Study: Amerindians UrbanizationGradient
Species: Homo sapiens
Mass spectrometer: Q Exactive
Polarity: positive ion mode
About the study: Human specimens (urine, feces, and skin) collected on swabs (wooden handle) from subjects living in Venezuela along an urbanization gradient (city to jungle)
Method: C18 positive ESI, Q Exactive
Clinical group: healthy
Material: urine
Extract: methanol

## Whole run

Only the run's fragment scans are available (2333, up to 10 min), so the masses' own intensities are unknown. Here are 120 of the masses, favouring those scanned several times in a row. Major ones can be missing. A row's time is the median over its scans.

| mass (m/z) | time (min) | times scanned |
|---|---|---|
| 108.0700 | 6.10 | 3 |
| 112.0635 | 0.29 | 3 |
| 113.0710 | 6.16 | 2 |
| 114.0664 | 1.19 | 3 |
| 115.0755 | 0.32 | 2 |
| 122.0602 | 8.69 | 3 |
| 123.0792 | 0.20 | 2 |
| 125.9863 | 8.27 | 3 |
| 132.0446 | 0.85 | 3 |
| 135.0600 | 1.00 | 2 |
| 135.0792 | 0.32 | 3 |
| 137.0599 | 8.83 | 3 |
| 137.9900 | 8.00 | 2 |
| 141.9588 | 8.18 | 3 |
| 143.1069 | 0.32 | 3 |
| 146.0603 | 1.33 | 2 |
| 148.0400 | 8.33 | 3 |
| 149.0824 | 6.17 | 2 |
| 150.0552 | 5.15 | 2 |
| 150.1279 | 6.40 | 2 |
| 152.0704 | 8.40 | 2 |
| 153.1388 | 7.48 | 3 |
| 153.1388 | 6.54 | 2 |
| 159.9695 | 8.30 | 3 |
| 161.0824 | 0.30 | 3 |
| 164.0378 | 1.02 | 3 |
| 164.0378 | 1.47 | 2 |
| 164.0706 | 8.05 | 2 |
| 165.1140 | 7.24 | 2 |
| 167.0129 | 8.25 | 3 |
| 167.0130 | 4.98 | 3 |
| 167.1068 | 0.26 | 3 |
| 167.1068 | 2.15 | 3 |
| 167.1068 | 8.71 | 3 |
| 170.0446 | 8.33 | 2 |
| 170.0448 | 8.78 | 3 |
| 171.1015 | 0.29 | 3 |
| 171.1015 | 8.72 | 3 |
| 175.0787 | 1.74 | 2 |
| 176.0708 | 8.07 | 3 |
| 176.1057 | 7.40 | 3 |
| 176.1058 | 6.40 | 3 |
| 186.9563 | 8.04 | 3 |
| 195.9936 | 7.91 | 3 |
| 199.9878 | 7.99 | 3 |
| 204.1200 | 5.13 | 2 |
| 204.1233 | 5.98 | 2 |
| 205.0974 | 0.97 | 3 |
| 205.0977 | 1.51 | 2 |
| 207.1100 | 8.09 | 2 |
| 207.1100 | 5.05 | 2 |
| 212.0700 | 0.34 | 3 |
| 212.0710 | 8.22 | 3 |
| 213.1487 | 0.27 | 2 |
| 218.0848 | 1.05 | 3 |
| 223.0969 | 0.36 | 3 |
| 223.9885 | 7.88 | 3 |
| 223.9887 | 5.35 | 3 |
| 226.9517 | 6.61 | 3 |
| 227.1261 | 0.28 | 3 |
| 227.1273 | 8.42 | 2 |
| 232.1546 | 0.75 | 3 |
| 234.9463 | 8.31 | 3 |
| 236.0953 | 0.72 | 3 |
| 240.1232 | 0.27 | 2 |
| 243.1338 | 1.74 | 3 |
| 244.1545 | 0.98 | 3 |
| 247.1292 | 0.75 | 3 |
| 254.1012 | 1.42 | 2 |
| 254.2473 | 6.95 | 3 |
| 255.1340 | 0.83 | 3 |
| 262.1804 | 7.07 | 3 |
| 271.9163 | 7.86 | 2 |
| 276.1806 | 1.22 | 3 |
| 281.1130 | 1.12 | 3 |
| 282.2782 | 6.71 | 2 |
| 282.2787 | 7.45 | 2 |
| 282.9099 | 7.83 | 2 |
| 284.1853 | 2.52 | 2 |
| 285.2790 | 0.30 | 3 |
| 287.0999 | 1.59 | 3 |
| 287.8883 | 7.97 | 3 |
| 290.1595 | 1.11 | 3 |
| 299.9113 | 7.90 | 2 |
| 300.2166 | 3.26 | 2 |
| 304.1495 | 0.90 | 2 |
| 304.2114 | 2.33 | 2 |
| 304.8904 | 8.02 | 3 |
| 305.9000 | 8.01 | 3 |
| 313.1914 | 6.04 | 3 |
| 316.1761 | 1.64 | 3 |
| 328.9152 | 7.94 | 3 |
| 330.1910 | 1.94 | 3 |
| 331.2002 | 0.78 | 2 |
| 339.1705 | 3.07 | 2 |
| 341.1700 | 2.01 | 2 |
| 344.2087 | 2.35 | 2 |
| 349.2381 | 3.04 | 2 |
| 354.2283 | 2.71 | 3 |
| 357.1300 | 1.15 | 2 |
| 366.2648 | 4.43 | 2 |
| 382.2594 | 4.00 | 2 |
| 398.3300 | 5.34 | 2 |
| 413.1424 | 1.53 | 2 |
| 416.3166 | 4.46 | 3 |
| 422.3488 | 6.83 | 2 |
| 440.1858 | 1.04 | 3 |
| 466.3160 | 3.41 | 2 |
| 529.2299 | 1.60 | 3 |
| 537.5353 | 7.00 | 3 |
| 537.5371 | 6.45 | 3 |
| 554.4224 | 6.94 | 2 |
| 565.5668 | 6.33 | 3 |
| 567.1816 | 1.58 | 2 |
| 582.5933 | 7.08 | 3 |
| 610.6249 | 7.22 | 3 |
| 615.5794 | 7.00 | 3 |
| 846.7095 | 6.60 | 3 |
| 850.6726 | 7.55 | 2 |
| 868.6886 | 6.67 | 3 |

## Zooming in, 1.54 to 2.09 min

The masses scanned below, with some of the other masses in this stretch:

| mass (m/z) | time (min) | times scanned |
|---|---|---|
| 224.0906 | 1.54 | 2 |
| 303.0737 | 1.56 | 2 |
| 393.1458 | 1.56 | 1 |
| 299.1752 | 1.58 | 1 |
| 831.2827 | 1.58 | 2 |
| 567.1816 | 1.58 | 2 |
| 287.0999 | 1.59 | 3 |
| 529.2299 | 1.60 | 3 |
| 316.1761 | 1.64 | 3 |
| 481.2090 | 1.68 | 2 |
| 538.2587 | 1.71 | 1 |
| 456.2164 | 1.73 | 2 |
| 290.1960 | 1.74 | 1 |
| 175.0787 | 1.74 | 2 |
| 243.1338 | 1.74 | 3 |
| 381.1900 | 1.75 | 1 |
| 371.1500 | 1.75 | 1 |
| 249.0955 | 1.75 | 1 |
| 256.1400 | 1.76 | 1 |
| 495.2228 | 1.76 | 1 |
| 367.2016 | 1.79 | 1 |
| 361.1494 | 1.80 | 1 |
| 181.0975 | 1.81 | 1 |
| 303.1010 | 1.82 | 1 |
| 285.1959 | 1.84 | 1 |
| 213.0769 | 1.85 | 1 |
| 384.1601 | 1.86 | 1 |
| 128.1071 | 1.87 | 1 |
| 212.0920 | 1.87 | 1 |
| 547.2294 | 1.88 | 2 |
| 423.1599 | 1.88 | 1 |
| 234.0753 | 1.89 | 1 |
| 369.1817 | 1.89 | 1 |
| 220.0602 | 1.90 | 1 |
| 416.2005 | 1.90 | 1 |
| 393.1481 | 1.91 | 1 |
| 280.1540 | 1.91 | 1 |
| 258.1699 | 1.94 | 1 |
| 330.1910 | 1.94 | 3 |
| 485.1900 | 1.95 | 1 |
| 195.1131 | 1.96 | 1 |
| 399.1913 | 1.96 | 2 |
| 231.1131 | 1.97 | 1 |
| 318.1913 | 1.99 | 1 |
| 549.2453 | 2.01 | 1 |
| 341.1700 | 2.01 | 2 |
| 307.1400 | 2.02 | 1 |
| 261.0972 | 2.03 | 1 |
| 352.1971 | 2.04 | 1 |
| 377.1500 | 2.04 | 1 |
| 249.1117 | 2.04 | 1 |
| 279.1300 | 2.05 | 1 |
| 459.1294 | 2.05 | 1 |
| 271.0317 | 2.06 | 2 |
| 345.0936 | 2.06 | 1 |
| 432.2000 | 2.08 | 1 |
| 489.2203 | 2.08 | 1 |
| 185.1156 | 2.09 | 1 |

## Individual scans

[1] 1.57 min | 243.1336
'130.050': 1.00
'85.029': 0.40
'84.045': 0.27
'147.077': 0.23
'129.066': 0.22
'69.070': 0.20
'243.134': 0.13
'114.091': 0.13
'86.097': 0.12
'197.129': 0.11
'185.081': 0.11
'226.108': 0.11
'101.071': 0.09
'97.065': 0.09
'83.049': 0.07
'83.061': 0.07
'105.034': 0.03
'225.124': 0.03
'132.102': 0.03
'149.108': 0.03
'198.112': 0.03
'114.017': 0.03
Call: Assigned product ions: 130.050 C5H8NO3+, 85.029 C4H5O2+, 84.045 C4H6NO+. C11H19N2O4+; most likely C11H18N2O4 as [M+H]+. No structure assigned. (p = 0.72) Class: Carboxylic acids and derivatives.

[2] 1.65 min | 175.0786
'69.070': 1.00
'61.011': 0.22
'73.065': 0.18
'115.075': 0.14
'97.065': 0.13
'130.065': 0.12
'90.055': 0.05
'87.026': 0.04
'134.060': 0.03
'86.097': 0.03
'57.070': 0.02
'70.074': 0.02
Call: Assigned product ions: 73.065 C4H9O+, 69.070 C5H9+, 61.011 C2H5S+. Ion formula C8H15O2S+; adduct and structure open. (p = 0.94)

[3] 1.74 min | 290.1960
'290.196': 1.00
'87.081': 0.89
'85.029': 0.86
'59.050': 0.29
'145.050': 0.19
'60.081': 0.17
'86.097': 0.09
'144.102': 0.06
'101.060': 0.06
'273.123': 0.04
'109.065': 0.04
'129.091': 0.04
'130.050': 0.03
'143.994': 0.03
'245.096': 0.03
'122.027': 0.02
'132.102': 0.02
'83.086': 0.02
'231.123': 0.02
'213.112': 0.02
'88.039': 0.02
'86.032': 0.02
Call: CAR 7:0;O, C14H27NO5, [M+H]+; acylcarnitine by its class-specific fragments.

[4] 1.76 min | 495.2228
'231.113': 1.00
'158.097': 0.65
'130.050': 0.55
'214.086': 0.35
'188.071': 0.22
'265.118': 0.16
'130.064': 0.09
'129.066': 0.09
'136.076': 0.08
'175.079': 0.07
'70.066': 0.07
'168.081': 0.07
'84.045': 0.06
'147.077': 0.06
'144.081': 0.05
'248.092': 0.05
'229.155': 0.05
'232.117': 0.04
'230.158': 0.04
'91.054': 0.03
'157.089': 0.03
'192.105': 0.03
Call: Low-mass fragments fit 158.097 C11H12N+, 130.064 C9H8N+, 130.050 C5H8NO3+, 129.066 C5H9N2O2+, 70.066 C4H8N+.

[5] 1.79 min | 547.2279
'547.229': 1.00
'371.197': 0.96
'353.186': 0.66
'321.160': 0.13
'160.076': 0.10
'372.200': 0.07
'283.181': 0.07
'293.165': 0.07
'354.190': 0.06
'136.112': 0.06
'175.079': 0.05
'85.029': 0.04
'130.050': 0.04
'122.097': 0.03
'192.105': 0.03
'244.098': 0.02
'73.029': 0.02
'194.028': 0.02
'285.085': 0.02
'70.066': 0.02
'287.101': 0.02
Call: Neutral losses: C6H8O6 to 371.197. Fragments: 371.197 C21H27N2O4+, 353.186 C21H25N2O3+, 321.160 C20H21N2O2+, 293.165 C19H21N2O+, 283.181 C18H23N2O+, 160.076 C10H10NO+. Ion formula probably C27H35N2O10+. (p = 0.89)

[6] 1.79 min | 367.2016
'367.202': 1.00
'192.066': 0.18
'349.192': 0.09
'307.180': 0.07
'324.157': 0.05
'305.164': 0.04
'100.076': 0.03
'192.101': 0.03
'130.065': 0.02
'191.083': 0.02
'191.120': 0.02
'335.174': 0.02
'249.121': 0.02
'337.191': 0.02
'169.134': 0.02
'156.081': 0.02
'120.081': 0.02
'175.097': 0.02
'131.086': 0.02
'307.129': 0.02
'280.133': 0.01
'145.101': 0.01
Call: Neutral losses: H2O to 349.192, CH2O to 337.191, CH4O to 335.174, C2H4O2 to 307.180. C22H27N2O3+; most likely C22H26N2O3 as [M+H]+. No structure assigned. (p = 0.81)

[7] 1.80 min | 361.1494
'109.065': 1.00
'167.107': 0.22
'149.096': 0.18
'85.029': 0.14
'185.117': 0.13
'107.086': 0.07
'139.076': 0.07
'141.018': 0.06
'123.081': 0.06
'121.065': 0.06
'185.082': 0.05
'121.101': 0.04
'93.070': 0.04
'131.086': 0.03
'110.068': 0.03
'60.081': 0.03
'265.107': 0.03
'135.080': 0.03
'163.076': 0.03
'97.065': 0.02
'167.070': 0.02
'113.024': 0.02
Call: C16H25O9+; most likely C16H24O9 as [M+H]+. No structure assigned. (p = 0.94)

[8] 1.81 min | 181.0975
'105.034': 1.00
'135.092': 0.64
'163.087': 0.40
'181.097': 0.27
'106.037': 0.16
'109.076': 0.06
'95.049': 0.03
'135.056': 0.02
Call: Fragments: 135.092 C8H11N2+, 105.034 C7H5O+. Ion formula C9H13N2O2+; adduct and structure open. (p = 0.99)

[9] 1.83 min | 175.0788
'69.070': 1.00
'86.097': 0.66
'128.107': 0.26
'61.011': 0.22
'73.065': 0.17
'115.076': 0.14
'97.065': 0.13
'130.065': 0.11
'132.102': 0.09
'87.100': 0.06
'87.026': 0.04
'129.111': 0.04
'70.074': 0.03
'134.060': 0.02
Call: Low-mass fragments fit 73.065 C4H9O+, 69.070 C5H9+.

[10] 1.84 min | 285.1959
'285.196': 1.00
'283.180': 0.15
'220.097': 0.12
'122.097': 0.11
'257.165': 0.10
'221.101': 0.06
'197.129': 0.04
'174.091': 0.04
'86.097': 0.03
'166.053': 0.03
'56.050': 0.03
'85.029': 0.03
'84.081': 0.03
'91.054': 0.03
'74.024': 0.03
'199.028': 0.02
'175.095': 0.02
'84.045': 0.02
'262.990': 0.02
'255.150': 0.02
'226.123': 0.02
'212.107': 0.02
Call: Neutral losses: C2H4 to 257.165, C3H9N to 226.123. Low-mass fragments fit 122.097 C8H12N+, 86.097 C5H12N+, 85.029 C4H5O2+, 84.081 C5H10N+, 56.050 C3H6N+. Often a marker: 86.097 (leucine or isoleucine immonium), 84.081 (lysine or pipecolate immonium); isomers are possible.

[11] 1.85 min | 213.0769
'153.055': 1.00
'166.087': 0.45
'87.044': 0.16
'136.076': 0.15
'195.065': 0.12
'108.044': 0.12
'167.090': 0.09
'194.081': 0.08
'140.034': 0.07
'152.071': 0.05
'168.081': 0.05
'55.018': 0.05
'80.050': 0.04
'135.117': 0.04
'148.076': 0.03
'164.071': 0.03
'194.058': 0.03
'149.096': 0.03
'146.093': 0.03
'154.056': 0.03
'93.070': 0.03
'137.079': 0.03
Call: C10H13O5+; most likely C10H12O5 as [M+H]+. No structure assigned. (p = 0.95) Class: Phenylpropanoic acids.

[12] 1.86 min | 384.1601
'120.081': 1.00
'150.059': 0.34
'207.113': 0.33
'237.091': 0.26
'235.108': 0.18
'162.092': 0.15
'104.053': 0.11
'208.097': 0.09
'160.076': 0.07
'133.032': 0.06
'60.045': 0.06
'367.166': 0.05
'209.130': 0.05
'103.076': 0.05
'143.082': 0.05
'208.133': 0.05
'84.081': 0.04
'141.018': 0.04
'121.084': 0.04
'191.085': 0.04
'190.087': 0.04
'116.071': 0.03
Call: Likely Phe-Ser-Met, CSCCC(NC(=O)C(CO)NC(=O)C(N)Cc1ccccc1)C(=O)O or a close isomer (C17H25N3O5S, [M+H]+). (p = 0.73) Class: Polypeptides.

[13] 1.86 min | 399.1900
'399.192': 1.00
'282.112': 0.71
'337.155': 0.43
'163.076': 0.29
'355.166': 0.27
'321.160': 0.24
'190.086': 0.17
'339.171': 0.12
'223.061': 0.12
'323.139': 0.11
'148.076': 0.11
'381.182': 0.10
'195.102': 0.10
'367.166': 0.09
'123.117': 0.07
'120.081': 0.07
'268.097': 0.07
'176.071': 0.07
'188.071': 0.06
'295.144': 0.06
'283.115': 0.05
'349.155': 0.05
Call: Ion formula probably C22H27N2O5+. A better scan would help confirm this. (p = 0.66)

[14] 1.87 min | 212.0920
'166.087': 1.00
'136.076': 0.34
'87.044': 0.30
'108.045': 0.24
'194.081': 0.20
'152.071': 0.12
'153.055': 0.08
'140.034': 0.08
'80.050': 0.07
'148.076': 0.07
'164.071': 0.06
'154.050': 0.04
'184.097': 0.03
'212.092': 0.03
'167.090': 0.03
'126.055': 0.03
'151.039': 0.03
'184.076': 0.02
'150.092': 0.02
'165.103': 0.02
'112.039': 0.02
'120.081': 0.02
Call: Fragment formulas: 166.087 C9H12NO2+, 136.076 C8H10NO+, 108.045 C6H6NO+, 87.044 C4H7O2+. C10H14NO4+; most likely C10H13NO4 as [M+H]+. No structure assigned. (p = 0.78)

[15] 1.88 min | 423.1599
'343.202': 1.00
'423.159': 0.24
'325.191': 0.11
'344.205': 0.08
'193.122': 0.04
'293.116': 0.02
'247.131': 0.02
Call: Neutral losses: SO3 to 343.202. Ranked ion formulas (unconfirmed): C20H27N2O6S+, score 0.11.

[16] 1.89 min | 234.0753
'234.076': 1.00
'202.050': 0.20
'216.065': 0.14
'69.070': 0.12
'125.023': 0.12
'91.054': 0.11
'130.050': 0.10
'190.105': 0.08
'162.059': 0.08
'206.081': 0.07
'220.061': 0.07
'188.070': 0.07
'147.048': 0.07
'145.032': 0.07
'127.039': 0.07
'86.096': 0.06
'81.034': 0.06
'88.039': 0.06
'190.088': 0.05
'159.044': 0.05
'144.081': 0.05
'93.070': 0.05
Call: Appears at about the same time as scan 14, and the two masses fit one molecule, C10H13NO4, as [M+H]+ there and [M+Na]+ here. Without that clue: Fragments: 216.065 C12H10NO3+, 206.081 C11H12NO3+, 202.050 C11H8NO3+, 130.050 C5H8NO3+, 125.023 C6H5O3+, 91.054 C7H7+. Level 4: C12H11NO4 | [M+H]+.

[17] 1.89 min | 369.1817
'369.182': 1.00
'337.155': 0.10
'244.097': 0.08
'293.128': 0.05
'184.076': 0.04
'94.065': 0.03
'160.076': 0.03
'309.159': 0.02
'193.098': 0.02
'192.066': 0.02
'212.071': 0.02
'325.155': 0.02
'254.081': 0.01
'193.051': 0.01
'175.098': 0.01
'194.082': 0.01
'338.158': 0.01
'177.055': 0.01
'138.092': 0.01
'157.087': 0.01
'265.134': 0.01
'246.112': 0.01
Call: Neutral losses: CH4O to 337.155, C2H4O2 to 309.159. Low-mass fragments fit 157.087 C8H13O3+, 94.065 C6H8N+. Ranked ion formulas (unconfirmed): C21H25N2O4+, score 0.79. If right, neutral C21H24N2O4, [M+H]+. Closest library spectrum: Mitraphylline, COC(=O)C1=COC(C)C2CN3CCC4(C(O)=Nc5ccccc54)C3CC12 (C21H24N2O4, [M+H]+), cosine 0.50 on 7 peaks; too weak to name it.

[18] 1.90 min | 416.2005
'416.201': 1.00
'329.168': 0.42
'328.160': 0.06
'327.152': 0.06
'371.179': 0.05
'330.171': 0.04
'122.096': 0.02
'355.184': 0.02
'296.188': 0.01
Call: Neutral losses: CH3NO to 371.179. Ranked ion formulas (unconfirmed): C22H30N3O3S+, score 0.78. If right, neutral C22H29N3O3S, [M+H]+. Assuming C22H30N3O3S+: fragments: 329.168 C19H25N2OS+, 327.152 C19H23N2OS+.

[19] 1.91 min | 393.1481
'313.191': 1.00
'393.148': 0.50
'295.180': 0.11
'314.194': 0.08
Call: Neutral losses: SO3 to 313.191. Ranked ion formulas (unconfirmed): C19H25N2O5S+, score 0.31.

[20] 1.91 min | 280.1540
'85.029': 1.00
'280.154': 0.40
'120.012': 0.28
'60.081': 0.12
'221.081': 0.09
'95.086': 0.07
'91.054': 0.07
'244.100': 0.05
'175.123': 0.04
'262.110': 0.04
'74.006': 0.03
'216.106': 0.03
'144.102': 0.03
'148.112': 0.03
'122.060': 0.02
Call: Ion formula probably C15H22NO4+. (p = 0.82) Class: Fatty Acyls.

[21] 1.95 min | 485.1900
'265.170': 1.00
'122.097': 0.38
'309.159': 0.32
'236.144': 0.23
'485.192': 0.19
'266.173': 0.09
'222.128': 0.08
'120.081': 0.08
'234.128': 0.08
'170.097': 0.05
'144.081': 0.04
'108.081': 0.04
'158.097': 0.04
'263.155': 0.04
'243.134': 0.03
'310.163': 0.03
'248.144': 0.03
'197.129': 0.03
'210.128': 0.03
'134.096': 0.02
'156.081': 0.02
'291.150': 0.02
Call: Neutral losses: C6H8O6 to 309.159. Low-mass fragments fit 122.097 C8H12N+, 120.081 C8H10N+.

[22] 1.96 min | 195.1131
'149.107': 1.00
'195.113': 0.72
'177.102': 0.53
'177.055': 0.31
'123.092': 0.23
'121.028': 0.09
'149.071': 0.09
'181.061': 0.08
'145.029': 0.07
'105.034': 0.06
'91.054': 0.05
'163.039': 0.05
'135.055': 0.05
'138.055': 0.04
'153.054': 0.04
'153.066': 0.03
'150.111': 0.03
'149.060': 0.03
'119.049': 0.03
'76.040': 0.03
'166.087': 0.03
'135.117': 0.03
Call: Fragments: 177.102 C10H13N2O+, 149.107 C9H13N2+, 123.092 C7H11N2+. C10H15N2O2+; most likely C10H14N2O2 as [M+H]+. No structure assigned. (p = 0.94)

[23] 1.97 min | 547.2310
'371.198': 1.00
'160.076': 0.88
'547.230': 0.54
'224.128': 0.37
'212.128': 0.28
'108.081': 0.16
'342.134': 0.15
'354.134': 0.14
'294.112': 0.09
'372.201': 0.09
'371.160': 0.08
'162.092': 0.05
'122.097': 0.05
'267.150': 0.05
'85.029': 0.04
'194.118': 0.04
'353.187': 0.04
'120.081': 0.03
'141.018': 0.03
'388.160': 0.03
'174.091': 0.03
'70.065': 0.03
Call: Neutral losses: C6H8O6 to 371.198. Assigned ions: 371.198 C21H27N2O4+, 342.134 C19H20NO5+, 224.128 C12H18NO3+, 212.128 C11H18NO3+, 160.076 C10H10NO+, 108.081 C7H10N+. Ion formula probably C27H35N2O10+. (p = 0.61)

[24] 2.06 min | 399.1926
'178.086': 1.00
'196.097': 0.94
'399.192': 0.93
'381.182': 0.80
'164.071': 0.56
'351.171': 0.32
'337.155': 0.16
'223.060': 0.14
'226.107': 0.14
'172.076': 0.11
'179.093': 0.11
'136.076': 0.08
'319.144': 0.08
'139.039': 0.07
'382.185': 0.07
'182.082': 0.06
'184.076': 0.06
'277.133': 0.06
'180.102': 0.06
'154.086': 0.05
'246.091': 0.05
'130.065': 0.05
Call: Neutral losses: H2O to 381.182. C22H27N2O5+; most likely C22H26N2O5 as [M+H]+. No structure assigned. (p = 0.89)

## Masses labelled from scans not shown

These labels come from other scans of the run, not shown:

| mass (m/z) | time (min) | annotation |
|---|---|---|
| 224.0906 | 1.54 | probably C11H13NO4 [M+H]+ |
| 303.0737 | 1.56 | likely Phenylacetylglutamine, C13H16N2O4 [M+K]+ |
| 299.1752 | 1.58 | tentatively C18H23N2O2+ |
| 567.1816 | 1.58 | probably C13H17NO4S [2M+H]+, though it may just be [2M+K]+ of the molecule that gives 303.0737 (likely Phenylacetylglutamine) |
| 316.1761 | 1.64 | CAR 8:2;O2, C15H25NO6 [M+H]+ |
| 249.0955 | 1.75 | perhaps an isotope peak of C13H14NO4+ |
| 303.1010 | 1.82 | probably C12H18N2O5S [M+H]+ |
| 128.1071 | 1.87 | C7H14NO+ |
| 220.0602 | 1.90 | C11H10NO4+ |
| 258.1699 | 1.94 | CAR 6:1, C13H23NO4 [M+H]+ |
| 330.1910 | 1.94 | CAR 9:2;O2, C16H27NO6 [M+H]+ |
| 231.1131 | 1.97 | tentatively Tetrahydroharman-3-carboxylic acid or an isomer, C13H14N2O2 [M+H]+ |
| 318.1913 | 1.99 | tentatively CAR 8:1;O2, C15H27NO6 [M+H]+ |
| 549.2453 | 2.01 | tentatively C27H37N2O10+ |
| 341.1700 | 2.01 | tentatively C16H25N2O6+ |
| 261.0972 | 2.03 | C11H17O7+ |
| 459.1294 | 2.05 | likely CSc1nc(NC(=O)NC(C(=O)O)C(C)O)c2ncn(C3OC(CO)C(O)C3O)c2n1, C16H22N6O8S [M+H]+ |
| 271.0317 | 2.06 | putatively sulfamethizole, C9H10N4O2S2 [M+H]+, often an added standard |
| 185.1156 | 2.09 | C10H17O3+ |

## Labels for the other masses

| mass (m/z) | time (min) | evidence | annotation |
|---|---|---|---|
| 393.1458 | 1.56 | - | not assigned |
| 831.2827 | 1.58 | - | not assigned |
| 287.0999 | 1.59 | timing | probably [M+Na]+ of the molecule that gives 303.0737 (likely Phenylacetylglutamine) |
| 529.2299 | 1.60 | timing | probably [2M+H]+ of the molecule that gives 303.0737 (likely Phenylacetylglutamine) |
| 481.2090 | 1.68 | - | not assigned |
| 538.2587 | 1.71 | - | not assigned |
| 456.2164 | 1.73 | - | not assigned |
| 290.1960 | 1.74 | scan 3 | CAR 7:0;O, C14H27NO5 [M+H]+ |
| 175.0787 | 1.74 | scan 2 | C8H15O2S+ |
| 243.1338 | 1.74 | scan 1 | probably C11H18N2O4 [M+H]+ |
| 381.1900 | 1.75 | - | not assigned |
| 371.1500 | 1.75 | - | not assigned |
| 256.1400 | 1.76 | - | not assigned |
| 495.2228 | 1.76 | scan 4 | not assigned |
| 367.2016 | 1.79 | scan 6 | probably C22H26N2O3 [M+H]+ |
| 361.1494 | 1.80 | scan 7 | probably C16H24O9 [M+H]+ |
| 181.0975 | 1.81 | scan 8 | C9H13N2O2+ |
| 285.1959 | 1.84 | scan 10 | not assigned |
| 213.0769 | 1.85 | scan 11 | probably C10H12O5 [M+H]+ |
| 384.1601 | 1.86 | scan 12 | likely Phe-Ser-Met or an isomer, C17H25N3O5S [M+H]+ |
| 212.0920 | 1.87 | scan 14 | probably C10H13NO4 [M+H]+ |
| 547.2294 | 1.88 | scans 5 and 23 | tentatively C27H35N2O10+ |
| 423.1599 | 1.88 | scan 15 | not assigned |
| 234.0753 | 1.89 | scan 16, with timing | probably C12H11NO4 [M+H]+, though it may just be [M+Na]+ of the molecule that gives 212.0920 (C10H13NO4) |
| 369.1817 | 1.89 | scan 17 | not assigned |
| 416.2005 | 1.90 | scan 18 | not assigned |
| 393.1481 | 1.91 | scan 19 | not assigned |
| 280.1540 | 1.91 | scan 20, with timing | tentatively C15H22NO4+, though it may just be [M+Na]+ of the molecule that gives 258.1699 (CAR 6:1) |
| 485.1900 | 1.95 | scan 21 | not assigned |
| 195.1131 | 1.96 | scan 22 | probably C10H14N2O2 [M+H]+ |
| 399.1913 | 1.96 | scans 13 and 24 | probably C22H26N2O5 [M+H]+ |
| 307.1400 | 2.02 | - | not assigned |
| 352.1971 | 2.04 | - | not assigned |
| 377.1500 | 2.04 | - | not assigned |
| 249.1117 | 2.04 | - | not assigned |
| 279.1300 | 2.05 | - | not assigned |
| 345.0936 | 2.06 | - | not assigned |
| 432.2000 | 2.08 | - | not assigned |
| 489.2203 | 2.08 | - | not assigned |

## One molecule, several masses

- At 1.56 min, 3 masses probably come from one molecule, likely Phenylacetylglutamine (C13H16N2O4): 303.0737 [M+K]+, 287.0999 [M+Na]+ and 529.2299 [2M+H]+.